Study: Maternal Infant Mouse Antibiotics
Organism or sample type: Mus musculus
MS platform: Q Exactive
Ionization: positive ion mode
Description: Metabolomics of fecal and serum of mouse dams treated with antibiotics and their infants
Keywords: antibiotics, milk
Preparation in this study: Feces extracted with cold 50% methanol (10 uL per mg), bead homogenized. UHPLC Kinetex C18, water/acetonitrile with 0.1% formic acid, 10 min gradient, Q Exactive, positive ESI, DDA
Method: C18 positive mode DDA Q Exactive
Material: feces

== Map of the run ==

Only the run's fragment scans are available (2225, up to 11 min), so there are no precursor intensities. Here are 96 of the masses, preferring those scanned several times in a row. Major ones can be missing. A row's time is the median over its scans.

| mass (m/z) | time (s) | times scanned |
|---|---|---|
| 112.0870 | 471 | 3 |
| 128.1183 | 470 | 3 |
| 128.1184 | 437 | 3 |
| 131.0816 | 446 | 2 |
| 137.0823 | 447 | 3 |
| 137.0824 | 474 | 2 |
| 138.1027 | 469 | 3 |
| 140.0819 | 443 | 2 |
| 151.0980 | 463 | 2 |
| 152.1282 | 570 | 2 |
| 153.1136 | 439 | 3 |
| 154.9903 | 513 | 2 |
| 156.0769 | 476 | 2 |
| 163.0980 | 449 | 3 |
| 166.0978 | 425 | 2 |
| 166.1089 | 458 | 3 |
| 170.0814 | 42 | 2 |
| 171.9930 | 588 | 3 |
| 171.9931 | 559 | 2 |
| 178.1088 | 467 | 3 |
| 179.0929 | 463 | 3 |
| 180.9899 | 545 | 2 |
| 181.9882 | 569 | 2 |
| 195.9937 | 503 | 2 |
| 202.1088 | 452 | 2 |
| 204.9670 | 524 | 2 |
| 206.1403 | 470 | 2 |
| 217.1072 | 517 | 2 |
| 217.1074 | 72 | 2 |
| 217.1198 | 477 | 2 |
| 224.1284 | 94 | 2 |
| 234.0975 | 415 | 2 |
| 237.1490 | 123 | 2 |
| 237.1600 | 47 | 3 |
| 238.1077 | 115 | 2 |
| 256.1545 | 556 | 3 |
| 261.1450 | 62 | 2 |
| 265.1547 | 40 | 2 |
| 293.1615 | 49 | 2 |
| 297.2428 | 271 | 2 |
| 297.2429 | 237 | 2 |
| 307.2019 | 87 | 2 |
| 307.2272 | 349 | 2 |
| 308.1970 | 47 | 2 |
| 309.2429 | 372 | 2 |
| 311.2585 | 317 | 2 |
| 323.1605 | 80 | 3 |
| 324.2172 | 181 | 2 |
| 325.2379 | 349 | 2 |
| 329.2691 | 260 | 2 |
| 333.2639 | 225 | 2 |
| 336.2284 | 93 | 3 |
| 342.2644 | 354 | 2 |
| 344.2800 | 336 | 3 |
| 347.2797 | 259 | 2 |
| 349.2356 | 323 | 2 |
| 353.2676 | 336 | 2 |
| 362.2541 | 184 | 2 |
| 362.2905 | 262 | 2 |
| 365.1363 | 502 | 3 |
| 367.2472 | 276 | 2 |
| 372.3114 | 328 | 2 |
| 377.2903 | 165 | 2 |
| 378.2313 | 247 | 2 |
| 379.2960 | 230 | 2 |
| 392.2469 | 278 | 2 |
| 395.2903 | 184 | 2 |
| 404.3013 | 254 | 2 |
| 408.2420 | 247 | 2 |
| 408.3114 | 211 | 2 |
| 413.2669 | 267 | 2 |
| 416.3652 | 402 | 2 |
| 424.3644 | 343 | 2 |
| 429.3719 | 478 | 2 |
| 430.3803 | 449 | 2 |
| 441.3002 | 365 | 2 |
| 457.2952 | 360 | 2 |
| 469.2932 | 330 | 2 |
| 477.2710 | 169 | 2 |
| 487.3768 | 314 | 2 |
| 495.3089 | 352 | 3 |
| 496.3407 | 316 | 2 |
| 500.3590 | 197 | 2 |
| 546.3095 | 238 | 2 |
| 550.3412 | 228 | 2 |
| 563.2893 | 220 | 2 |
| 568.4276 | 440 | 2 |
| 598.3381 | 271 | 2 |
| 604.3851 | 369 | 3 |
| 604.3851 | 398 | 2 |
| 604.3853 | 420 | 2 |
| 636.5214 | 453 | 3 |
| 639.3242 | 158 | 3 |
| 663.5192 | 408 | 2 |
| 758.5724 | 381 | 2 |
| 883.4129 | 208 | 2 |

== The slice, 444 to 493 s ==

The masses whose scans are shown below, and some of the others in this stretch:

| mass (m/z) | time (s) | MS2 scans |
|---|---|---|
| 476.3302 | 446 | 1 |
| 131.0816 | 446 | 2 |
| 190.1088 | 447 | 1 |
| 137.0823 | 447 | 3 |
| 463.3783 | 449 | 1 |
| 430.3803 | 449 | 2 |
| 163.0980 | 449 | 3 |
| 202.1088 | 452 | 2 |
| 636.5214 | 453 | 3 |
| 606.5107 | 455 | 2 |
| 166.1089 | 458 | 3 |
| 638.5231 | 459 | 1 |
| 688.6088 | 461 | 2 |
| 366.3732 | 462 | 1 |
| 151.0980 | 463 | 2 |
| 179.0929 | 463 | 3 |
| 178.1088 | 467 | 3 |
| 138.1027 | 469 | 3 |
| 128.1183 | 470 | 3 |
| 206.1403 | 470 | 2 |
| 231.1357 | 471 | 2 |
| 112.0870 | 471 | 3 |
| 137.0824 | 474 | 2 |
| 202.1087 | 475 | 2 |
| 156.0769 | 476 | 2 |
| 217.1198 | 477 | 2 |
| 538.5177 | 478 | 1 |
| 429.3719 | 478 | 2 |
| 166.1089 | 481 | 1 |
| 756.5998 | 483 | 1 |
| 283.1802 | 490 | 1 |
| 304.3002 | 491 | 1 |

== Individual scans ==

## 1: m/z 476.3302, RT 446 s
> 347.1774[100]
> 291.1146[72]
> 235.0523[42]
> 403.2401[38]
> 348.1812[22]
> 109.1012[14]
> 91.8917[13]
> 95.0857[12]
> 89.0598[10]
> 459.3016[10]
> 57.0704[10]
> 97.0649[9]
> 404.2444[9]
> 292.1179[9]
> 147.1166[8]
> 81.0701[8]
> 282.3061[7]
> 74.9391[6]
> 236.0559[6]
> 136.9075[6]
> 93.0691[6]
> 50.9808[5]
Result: Peaks explained: 347.1774 C20H28O3P+, 291.1146 C16H20O3P+. [M+NH4]+ of C28H43O3P; best candidate, uncertain: bis(2,4-ditert-butylphenyl) hydrogen phosphite, CC(C)(C)c1ccc(OP(O)Oc2ccc(C(C)(C)C)cc2C(C)(C)C)c(C(C)(C)C)c1. (p = 0.56). Class: Benzene and substituted derivatives.
Possible structures for C28H43O3P [M+NH4]+ (probability): bis(2,4-ditert-butylphenyl) hydrogen phosphite, CC(C)(C)c1ccc(OP(O)Oc2ccc(C(C)(C)C)cc2C(C)(C)C)c(C(C)(C)C)c1 (56%); something else (44%)

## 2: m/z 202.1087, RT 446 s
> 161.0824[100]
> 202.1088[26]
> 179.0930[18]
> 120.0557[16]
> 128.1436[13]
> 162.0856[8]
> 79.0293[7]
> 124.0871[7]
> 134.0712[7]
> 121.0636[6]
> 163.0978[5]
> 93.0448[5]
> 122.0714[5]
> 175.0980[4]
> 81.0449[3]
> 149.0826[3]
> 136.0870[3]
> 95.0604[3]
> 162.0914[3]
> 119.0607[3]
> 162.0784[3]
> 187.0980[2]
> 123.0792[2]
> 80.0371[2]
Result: Ion formula C10H12N5+; adduct and structure open. (p = 0.98)

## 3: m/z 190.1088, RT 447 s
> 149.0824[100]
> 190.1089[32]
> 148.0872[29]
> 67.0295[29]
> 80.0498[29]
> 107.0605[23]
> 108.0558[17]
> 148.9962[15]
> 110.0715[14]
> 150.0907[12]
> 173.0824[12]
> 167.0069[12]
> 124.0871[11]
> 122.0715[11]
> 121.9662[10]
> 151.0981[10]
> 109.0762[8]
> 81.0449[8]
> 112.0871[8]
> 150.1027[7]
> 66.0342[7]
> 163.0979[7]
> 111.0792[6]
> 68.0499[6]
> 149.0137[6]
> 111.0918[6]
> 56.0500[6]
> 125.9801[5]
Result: Fragments: 149.0824 C7H9N4+, 148.0872 C8H10N3+, 80.0498 C5H6N+, 67.0295 C3H3N2+. Ion formula C9H12N5+; adduct and structure open. (p = 0.99)

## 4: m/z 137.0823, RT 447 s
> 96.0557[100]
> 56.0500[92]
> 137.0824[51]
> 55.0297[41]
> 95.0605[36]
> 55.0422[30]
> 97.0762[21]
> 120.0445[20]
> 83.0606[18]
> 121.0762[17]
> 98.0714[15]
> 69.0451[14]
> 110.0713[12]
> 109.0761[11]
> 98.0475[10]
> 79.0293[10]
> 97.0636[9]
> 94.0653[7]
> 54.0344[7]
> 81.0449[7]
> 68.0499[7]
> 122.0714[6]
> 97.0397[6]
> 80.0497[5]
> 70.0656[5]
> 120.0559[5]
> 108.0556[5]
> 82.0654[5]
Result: Ion formula C6H9N4+; adduct and structure open. (p = 0.96)

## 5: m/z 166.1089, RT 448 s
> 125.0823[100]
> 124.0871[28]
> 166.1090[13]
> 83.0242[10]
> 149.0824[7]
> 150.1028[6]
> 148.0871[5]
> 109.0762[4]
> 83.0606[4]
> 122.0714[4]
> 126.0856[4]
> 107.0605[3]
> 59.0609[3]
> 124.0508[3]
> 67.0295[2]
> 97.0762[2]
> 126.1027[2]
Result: Fragments: 149.0824 C7H9N4+, 125.0823 C5H9N4+, 124.0871 C6H10N3+, 109.0762 C6H9N2+. Ion formula C7H12N5+; adduct and structure open. (p = 1.00)

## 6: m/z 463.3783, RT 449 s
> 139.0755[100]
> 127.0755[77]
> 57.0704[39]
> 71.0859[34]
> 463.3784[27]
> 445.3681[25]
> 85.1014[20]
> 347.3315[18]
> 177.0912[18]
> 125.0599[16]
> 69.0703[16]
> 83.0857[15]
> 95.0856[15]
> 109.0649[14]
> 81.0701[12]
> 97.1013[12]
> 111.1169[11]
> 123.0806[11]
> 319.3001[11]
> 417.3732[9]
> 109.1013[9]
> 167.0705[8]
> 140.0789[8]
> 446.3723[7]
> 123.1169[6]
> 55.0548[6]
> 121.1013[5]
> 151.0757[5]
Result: Fragment formulas: 445.3681 C29H49O3+, 139.0755 C8H11O2+, 127.0755 C7H11O2+, 85.1014 C6H13+, 71.0859 C5H11+, 57.0704 C4H9+. Ion formula C29H51O4+; adduct and structure open. (p = 0.92)

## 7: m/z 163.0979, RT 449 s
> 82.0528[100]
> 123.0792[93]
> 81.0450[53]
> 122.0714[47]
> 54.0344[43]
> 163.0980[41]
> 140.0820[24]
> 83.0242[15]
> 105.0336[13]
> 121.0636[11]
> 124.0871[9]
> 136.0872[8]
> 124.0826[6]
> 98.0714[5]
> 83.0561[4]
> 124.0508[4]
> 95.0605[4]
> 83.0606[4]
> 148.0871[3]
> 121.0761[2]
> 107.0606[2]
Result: Ion formula C8H11N4+; adduct and structure open. (p = 1.00)

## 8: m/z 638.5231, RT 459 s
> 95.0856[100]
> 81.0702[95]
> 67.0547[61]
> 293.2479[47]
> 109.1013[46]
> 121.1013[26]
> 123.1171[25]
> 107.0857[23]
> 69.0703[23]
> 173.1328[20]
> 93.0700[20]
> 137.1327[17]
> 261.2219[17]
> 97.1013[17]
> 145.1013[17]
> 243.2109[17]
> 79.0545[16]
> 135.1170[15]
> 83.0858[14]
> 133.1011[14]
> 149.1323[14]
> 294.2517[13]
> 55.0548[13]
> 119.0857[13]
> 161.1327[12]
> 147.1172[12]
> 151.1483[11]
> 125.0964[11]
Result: Fragments with one fitting formula: 123.1171 C9H15+, 109.1013 C8H13+, 95.0856 C7H11+, 81.0702 C6H9+, 67.0547 C5H7+. Formula: undetermined. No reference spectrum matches.

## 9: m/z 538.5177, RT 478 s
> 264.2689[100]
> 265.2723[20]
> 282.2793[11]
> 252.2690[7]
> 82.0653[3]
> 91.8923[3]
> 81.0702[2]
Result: Likely the lipid Cer 34:1;O2 (C34H67NO3, [M+H]+). (p = 0.78)

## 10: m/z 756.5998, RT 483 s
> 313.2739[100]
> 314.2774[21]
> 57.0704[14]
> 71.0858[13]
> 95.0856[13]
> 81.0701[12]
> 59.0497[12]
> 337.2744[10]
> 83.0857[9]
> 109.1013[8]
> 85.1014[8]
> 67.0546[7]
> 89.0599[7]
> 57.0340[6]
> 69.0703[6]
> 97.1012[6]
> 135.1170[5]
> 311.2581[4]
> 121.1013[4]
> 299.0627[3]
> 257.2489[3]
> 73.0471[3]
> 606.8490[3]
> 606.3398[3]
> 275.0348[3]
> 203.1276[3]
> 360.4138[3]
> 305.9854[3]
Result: Tentative formulas, best first: C43H82NO9+ 0.86. The first would be C43H81NO9 as [M+H]+. Assuming C43H82NO9+: assigned product ions: 313.2739 C19H37O3+, 95.0856 C7H11+, 71.0858 C5H11+, 57.0704 C4H9+. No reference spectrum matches.

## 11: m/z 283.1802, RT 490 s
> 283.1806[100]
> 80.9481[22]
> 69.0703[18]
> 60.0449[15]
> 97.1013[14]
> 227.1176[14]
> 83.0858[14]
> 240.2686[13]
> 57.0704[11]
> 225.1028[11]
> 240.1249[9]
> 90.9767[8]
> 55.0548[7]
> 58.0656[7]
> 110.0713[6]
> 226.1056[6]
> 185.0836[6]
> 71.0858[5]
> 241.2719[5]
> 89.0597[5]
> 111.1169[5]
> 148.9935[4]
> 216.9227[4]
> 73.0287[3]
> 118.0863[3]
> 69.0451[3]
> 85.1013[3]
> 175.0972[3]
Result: Neutral losses: C4H8 to 227.1176. Fragments with one fitting formula: 97.1013 C7H13+, 83.0858 C6H11+, 69.0703 C5H9+, 60.0449 C2H6NO+, 57.0704 C4H9+. Formula: undetermined. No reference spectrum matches.

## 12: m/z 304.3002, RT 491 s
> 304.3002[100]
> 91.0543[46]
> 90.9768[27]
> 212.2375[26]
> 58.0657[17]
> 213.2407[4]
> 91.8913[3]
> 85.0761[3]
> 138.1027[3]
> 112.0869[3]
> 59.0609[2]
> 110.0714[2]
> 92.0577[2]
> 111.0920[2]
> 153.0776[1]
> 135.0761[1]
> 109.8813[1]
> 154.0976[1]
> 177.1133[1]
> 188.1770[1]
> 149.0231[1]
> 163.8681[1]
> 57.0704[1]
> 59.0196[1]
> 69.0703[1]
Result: Likely Benzododecinium, CCCCCCCCCCCC[N+](C)(C)Cc1ccccc1 or a close isomer (C21H38N, [M]+). This scan alone may not settle the call. (p = 0.80)

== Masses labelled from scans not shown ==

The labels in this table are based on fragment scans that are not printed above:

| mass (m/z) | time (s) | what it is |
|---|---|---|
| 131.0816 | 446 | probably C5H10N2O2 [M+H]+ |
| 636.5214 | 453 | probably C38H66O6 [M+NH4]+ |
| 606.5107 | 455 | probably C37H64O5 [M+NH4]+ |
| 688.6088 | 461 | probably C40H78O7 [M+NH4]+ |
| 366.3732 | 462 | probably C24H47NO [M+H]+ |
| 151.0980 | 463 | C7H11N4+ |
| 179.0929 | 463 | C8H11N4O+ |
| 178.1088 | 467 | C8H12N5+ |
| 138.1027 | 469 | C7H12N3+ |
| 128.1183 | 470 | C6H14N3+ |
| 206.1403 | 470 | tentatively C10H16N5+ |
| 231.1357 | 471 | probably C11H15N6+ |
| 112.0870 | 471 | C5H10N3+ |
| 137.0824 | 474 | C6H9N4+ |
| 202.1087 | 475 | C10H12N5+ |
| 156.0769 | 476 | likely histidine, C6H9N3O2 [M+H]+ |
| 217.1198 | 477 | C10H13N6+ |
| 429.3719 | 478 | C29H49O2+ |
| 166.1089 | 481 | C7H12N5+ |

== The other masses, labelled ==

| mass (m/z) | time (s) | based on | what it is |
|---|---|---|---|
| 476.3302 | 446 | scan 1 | tentatively bis(2,4-ditert-butylphenyl) hydrogen phosphite, C28H43O3P [M+NH4]+, usually a lab contaminant |
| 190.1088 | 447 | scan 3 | C9H12N5+ |
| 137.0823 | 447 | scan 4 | C6H9N4+ |
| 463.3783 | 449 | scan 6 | C29H51O4+ |
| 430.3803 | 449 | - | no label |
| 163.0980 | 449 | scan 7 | C8H11N4+ |
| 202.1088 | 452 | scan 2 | C10H12N5+ |
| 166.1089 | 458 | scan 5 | C7H12N5+ |
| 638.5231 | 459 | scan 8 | no label |
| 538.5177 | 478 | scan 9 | likely Cer 34:1;O2, C34H67NO3 [M+H]+ |
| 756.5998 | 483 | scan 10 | no label |
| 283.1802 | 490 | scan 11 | no label |
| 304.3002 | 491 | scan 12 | likely Benzododecinium or an isomer, C21H38N [M]+, usually a lab contaminant |